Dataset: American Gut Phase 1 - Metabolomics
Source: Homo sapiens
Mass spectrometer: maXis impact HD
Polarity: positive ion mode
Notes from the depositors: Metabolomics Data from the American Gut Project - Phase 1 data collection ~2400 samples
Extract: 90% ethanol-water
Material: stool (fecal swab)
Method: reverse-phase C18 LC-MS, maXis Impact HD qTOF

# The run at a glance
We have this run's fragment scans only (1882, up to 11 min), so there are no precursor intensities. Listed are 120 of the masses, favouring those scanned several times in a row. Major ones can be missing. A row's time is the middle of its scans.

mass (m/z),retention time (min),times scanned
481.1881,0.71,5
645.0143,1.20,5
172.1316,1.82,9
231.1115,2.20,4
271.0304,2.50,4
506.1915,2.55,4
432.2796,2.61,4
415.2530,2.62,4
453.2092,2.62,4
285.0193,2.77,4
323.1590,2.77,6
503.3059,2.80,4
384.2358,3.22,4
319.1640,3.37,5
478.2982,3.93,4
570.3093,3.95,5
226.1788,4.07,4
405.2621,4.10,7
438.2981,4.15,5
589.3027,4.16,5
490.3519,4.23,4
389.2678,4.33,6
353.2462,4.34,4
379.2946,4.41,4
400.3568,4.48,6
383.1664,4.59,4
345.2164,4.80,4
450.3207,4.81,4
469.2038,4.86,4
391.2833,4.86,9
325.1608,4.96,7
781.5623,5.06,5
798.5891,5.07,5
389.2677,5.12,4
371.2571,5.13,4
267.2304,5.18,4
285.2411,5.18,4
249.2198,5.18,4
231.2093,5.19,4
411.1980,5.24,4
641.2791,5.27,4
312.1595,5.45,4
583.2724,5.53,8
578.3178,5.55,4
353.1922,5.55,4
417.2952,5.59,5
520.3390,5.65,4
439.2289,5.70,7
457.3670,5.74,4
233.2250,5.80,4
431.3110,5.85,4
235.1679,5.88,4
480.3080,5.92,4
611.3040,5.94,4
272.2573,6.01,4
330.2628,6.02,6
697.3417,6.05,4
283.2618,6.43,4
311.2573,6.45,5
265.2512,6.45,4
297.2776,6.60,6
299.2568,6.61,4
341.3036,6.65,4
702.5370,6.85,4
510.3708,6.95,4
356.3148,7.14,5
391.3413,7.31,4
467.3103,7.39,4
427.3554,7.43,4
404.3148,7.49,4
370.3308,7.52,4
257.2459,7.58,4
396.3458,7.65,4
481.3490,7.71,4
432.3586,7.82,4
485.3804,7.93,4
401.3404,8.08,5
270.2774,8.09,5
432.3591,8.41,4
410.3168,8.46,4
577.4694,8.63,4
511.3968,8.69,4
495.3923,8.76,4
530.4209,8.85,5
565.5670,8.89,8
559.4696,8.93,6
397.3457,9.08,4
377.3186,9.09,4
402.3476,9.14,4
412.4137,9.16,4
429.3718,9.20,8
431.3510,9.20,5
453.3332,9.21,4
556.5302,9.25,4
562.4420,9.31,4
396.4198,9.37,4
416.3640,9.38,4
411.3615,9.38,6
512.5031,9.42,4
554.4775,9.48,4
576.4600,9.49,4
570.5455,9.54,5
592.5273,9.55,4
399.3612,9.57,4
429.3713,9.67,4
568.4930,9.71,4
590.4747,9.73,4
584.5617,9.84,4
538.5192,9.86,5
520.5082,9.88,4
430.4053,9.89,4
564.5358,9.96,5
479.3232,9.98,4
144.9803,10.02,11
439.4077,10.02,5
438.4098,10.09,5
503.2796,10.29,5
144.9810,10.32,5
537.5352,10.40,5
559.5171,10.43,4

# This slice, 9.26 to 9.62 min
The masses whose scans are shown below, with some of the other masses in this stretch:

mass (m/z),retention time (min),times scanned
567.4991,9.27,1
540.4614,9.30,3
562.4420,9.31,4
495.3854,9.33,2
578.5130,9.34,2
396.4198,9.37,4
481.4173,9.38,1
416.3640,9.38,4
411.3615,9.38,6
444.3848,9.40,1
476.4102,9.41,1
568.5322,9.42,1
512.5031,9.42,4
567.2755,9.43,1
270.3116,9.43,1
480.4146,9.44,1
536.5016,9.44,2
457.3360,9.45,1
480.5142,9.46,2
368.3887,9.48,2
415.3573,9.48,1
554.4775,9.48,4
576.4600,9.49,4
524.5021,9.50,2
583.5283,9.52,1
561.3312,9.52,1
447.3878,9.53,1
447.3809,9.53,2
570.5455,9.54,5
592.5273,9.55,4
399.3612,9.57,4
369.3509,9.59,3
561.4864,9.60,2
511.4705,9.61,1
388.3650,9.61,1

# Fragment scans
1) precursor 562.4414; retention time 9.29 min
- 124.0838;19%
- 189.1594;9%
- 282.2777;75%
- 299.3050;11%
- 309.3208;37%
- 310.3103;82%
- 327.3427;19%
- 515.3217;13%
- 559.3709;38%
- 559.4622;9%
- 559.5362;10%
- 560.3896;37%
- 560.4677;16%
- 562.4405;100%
Composition C32H61NNaO5+; not identified further. This ion alone may not settle the call.

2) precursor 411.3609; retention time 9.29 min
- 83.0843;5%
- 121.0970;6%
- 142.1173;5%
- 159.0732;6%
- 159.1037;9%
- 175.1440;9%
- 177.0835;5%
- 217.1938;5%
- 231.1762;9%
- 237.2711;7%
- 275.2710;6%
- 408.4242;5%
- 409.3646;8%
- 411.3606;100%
Best ion formula, uncertain: C29H47O+. This scan alone may not settle the call.

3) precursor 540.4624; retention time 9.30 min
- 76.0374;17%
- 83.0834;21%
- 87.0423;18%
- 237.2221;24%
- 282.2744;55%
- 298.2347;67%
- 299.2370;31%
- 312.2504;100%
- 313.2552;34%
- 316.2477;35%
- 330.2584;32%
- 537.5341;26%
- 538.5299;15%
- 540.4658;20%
Composition C32H62NO5+; not identified further. This scan alone may not settle the call.

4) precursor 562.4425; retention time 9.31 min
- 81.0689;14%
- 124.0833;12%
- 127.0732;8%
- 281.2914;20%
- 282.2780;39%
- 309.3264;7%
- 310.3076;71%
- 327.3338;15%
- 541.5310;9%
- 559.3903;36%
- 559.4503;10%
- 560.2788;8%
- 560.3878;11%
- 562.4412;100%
Likely formula C32H61NO5 ([M+Na]+, ion C32H61NNaO5+). This ion alone may not settle the call. Confidence 0.88.
Peak assignments: 562.4412: precursor | 310.3076: C20H40NO+ | 282.2780: C18H36NO+ | 127.0732: C7H11O2+ | 81.0689: C6H9+

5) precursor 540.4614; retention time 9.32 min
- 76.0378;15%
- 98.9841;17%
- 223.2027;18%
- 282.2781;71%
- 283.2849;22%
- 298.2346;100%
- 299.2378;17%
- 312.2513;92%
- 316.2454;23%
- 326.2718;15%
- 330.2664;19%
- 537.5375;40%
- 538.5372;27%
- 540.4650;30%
Comes out with scan 4, and the two masses fit one molecule, C32H61NO5, as [M+Na]+ there and [M+H]+ here. That would make the ion C32H62NO5+.
Peak assignments: 316.2454: C17H34NO4+ | 312.2513: C18H34NO3+ | 298.2346: C17H32NO3+ | 282.2781: C18H36NO+ | 223.2027: C15H27O+ | 76.0378: C2H6NO2+

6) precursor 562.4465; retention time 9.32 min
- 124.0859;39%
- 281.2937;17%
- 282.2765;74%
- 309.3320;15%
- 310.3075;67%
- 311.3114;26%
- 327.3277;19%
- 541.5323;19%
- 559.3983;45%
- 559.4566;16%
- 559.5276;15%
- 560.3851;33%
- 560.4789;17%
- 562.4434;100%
Best ion formula, uncertain: C32H61NNaO5+. This ion alone may not settle the call.

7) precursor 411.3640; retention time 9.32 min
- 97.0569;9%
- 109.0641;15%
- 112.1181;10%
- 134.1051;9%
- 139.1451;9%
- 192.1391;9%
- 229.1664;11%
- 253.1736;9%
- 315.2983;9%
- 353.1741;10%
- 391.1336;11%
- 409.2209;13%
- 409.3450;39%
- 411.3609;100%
Best ion formula, uncertain: C29H47O+. This scan alone may not settle the call.

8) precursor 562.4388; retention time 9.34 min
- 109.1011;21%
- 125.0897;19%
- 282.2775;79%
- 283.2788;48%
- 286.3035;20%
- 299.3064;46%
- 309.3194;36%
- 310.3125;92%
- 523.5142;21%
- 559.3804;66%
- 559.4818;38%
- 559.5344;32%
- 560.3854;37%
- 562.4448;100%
Fragments with one fitting formula: 109.1011 C8H13+.

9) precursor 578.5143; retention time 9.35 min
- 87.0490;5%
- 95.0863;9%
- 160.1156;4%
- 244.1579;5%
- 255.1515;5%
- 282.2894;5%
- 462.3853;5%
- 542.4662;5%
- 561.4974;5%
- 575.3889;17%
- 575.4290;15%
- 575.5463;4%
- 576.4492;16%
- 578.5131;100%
Best ion formula, uncertain: C36H68NO4+. This scan alone may not settle the call.

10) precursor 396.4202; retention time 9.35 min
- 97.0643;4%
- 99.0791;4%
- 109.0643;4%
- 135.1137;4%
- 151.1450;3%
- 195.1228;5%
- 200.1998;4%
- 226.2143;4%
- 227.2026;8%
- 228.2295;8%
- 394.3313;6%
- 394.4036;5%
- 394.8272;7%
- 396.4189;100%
Best ion formula, uncertain: C26H54NO+. This scan alone may not settle the call.

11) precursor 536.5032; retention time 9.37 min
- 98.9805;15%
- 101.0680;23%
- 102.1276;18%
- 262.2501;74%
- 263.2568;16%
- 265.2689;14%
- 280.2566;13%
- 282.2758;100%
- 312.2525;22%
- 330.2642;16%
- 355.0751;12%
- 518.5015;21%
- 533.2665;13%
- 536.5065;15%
Best ion formula, uncertain: C34H66NO3+. Confidence 0.60.
Peak assignments: 312.2525: C18H34NO3+ | 282.2758: C18H36NO+ | 262.2501: C18H32N+ | 102.1276: C6H16N+

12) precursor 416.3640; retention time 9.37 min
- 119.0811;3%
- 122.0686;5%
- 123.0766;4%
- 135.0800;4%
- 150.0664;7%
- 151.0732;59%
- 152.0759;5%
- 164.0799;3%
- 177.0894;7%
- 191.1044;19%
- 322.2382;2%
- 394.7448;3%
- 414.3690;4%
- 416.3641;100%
Fragments with one fitting formula: 135.0800 C9H11O+. Tentative formulas, best first: C24H51NO2P+ 0.12.

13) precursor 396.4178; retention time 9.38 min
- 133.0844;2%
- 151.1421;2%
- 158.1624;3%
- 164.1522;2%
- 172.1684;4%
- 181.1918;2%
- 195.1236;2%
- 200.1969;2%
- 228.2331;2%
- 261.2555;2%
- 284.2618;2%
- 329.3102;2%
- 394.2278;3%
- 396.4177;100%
Best ion formula, uncertain: C26H54NO+. This scan alone may not settle the call.

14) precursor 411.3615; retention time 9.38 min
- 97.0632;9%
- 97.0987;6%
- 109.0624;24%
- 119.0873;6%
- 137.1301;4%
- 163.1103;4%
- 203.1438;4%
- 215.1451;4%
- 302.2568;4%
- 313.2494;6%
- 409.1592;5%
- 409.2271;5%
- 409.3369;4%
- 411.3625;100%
No annotation.

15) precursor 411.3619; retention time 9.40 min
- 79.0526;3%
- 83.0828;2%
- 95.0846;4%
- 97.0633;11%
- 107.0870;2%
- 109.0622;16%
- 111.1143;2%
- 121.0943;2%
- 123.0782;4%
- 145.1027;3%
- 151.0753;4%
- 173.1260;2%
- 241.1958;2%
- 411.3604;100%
Best ion formula, uncertain: C29H47O+.

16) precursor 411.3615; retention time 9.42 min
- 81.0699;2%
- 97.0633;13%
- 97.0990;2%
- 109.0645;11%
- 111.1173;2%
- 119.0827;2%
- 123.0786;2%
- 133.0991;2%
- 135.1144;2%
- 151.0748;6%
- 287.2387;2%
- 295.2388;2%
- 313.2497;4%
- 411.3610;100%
Best ion formula, uncertain: C29H47O+. Confidence 0.61.
Candidates for C29H46O [M+H]+, with the chance of each: C=C(CCC(C)C1CCC2C3CCC4=CC(=O)CCC4(C)C3CCC12C)C(C)(C)C, p=0.13 | CCC(=CCC(C)C)C(C)C1CCC2C3CCC4=CC(=O)CCC4(C)C3CCC12C, p=0.07 | Stigmasta-4,22-dien-3-one, CCC(C=CC(C)C1CCC2C3CCC4=CC(=O)CCC4(C)C3CCC12C)C(C)C, p=0.06 | C=C(C)C(C)(C)CCC(C)C1CCC2C3CCC4=CC(=O)CCC4(C)C3CCC12C, p=0.06 | C=C(CCC(C)C1CCC2C3CCC4=CC(=O)CCC4(C)C3CCC12C)C(C)CC, p=0.05 | not listed, p=0.63
Peak assignments: 411.3610: precursor | 313.2497: C22H33O+ (C7H14 lost) | 295.2388: C22H31+ | 135.1144: C10H15+ | 133.0991: C10H13+ | 123.0786: C8H11O+ | 109.0645: C7H9O+ | 97.0633: C6H9O+ | 81.0699: C6H9+

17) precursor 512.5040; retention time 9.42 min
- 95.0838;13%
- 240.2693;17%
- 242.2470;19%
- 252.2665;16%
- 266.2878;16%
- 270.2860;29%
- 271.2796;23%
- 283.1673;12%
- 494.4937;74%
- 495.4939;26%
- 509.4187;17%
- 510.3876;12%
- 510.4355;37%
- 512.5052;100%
Unassigned.

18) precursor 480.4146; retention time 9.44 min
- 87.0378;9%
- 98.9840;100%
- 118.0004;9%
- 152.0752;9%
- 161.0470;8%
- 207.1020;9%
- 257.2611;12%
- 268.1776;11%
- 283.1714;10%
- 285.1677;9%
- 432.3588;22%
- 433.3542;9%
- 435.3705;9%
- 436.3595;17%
Best ion formula, uncertain: C26H59NO4P+. This scan alone may not settle the call. Confidence 0.68.
Peak assignments: 432.3588: C24H51NO3P+ | 98.9840: H4O4P+

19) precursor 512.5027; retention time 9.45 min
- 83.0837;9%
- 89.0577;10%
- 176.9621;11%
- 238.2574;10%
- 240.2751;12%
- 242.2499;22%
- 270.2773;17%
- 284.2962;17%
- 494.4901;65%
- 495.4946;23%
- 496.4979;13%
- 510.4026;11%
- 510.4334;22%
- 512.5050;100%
Precursor loses H2O to 494.4901. Fragments with one fitting formula: 83.0837 C6H11+.

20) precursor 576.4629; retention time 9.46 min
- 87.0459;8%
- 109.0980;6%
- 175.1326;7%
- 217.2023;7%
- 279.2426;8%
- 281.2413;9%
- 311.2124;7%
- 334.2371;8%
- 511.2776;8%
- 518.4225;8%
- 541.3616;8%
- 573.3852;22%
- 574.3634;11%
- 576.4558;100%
Unassigned.

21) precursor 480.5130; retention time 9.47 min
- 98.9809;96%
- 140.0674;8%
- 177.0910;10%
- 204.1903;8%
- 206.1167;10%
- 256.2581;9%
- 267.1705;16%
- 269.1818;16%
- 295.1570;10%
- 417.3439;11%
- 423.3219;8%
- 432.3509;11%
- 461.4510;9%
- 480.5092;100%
Best ion formula, uncertain: C32H66NO+. This scan alone may not settle the call.

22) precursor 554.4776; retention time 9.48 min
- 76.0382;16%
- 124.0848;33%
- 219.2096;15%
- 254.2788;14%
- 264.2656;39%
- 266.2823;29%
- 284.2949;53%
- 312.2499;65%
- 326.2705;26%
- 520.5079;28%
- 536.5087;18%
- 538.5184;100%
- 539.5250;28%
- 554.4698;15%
Composition C33H64NO5+; not identified further.

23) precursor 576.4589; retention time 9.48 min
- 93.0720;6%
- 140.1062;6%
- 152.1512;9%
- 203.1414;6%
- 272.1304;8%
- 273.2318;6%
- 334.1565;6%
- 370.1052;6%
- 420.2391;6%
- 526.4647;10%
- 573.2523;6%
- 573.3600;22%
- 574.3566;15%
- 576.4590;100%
Composition C33H63NNaO5+; not identified further. This ion alone may not settle the call.

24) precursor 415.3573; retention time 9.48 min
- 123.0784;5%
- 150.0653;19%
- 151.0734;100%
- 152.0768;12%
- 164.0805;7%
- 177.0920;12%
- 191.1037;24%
Best ion formula, uncertain: C28H47O2+. Confidence 0.87.
Candidates for C28H46O2 [M+H]+, with the chance of each: CC(C)=CCCC(C)CCCC(C)CCCC1(C)CCc2cc(O)c(C)c(C)c2O1, p=0.28 | CC(C)=CCCC(C)CCCC(C)CCCC1(C)CCc2c(C)c(O)cc(C)c2O1, p=0.13 | not listed, p=0.59
Peak assignments: 191.1037: C12H15O2+ | 151.0734: C9H11O2+ | 150.0653: C9H10O2+• | 123.0784: C8H11O+

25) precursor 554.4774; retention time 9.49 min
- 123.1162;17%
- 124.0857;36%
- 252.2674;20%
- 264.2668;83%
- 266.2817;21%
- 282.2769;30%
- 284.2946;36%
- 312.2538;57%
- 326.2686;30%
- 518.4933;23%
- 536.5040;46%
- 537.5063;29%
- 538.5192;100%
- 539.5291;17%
Best ion formula, uncertain: C33H64NO5+.

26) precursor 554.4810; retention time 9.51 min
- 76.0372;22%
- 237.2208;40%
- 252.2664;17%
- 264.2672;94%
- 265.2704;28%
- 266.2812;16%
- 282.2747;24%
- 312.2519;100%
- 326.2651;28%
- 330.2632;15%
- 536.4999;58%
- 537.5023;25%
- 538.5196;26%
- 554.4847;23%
[M+H]+ of C33H63NO5; a weak lead is CC(C)CCCCCCCCCCCC(=O)OC(CCCCCCCCCCC(C)C)CC(=O)NCC(=O)O or something close to it. Confidence 0.52.
Candidates for C33H63NO5 [M+H]+, with the chance of each: CC(C)CCCCCCCCCCCC(=O)OC(CCCCCCCCCCC(C)C)CC(=O)NCC(=O)O, p=0.15 | Topostin B-553, CCCCCCCCCCCCCC(CC(=O)NCC(=O)O)OC(=O)CCCCCCCCCCCC(C)C, p=0.10 | not listed, p=0.75
Peak assignments: 326.2651: C19H36NO3+ | 312.2519: C18H34NO3+ | 282.2747: C18H36NO+ | 266.2812: C18H36N+ | 264.2672: C18H34N+ | 252.2664: C17H34N+

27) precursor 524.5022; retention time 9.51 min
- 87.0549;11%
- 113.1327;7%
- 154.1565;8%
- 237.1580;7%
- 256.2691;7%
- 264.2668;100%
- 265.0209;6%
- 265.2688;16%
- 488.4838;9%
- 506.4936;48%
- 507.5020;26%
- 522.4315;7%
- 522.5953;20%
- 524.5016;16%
Likely formula C33H65NO3 ([M+H]+, ion C33H66NO3+).

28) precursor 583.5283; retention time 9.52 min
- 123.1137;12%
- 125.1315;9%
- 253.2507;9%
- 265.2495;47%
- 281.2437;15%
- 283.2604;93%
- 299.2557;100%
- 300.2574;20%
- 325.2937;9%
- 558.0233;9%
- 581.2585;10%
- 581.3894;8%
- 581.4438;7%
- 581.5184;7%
Composition C36H71O5+; not identified further. Confidence 0.91.
Candidates for C36H70O5 [M+H]+, with the chance of each: 2-(2-hexadecanoyloxyethoxy)ethyl hexadecanoate, CCCCCCCCCCCCCCCC(=O)OCCOCCOC(=O)CCCCCCCCCCCCCCC, p=0.14 | octadecanoyloxy octadecaneperoxoate, CCCCCCCCCCCCCCCCCC(=O)OOOC(=O)CCCCCCCCCCCCCCCCC, p=0.06 | 12-(12-hydroxyoctadecanoyloxy)octadecanoic acid, CCCCCCC(O)CCCCCCCCCCC(=O)OC(CCCCCC)CCCCCCCCCCC(=O)O, p=0.03 | not listed, p=0.77
Peak assignments: 299.2557: C18H35O3+ | 283.2604: C18H35O2+ | 281.2437: C18H33O2+ | 265.2495: C18H33O+ | 253.2507: C17H33O+ | 125.1315: C9H17+

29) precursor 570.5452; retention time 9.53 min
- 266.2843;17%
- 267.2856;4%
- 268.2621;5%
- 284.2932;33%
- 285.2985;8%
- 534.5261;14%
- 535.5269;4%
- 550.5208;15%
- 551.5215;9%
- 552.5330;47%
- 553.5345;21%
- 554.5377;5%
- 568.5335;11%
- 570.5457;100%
Precursor loses H2O to 552.5330. Tentative formulas, best first: C35H72NO4+ 0.96. If right, neutral C35H71NO4, [M+H]+. If C35H72NO4+: assigned product ions: 552.5330 C35H70NO3+, 284.2932 C18H38NO+, 268.2621 C17H34NO+.

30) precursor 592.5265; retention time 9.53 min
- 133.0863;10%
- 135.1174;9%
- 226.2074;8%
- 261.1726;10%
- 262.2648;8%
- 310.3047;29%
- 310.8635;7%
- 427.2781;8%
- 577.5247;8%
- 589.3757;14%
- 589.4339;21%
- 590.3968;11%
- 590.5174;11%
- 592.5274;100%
Best ion formula, uncertain: C37H70NO4+. This scan alone may not settle the call.

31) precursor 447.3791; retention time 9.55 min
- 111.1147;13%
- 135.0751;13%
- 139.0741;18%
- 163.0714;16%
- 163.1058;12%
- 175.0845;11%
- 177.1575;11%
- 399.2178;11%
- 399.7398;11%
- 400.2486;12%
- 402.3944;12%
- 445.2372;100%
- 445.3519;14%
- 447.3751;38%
Composition C29H51O3+; not identified further. This scan alone may not settle the call. Some main peaks are unassigned, so the spectrum may be mixed.

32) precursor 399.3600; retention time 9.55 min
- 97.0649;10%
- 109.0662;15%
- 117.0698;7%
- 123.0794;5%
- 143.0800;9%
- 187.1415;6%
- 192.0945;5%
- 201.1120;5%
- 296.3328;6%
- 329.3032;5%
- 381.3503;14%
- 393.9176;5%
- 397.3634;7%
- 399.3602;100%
Best ion formula, uncertain: C28H47O+.

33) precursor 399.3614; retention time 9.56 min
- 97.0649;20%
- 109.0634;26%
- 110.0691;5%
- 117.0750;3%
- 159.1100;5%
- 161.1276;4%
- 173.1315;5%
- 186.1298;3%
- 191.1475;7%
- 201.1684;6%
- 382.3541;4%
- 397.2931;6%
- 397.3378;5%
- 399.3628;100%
Fragments with one fitting formula: 173.1315 C13H17+, 97.0649 C6H9O+. Tentative formulas, best first: C28H47O+ 0.47.

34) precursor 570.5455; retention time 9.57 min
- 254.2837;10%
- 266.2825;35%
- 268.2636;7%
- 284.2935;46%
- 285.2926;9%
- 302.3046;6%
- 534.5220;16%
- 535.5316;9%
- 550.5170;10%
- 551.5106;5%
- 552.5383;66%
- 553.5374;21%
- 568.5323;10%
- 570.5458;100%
Precursor loses 2 H2O to 534.5220.

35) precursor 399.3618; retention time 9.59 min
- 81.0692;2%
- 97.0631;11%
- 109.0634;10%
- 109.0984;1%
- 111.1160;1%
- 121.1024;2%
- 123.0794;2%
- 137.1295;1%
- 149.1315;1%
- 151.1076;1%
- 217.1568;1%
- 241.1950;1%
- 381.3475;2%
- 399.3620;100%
Precursor loses H2O to 381.3475. Tentative formulas, best first: C28H47O+ 0.92. If C28H47O+: fragment formulas: 381.3475 C28H45+, 217.1568 C15H21O+, 149.1315 C11H17+, 123.0794 C8H11O+, 111.1160 C8H15+, 109.0634 C7H9O+, 97.0631 C6H9O+, 81.0692 C6H9+.

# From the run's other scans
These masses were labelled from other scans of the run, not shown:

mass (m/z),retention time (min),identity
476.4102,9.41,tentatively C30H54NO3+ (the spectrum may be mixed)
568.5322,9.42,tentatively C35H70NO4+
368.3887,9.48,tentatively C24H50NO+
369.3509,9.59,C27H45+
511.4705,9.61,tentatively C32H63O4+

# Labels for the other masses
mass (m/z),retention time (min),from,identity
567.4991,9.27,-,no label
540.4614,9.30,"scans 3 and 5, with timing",probably [M+H]+ of the molecule that gives 562.4420 (C32H61NO5)
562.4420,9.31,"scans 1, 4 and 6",probably C32H61NO5 [M+Na]+
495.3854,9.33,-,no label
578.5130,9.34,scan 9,tentatively C36H68NO4+
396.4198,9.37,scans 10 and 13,tentatively C26H54NO+
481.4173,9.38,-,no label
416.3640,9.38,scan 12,no label
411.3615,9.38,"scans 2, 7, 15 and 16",tentatively C29H47O+
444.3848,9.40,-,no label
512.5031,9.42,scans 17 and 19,no label
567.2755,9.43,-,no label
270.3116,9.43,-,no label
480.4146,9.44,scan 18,tentatively C26H59NO4P+
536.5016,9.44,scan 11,tentatively C34H66NO3+
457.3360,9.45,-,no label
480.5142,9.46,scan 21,tentatively C32H66NO+
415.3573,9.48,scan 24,tentatively C28H47O2+
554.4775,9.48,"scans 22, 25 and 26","tentatively CC(C)CCCCCCCCCCCC(=O)OC(CCCCCCCCCCC(C)C)CC(=O)NCC(=O)O or an isomer, C33H63NO5 [M+H]+"
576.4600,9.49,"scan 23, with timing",probably [M+Na]+ of the molecule that gives 554.4775 (C33H63NO5)
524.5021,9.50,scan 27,probably C33H65NO3 [M+H]+
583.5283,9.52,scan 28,C36H71O5+
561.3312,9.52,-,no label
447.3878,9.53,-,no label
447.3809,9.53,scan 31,probably C29H51O3+ (the spectrum may be mixed)
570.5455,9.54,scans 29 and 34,no label
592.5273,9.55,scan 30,tentatively C37H70NO4+
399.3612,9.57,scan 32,tentatively C28H47O+
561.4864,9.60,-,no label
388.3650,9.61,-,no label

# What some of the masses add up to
- At 9.31 min, 2 masses probably come from one molecule, C32H61NO5: 562.4420 [M+Na]+ and 540.4614 [M+H]+.
- At 9.48 min, 2 masses probably come from one molecule, tentatively CC(C)CCCCCCCCCCCC(=O)OC(CCCCCCCCCCC(C)C)CC(=O)NCC(=O)O or an isomer (C33H63NO5): 554.4775 [M+H]+ and 576.4600 [M+Na]+.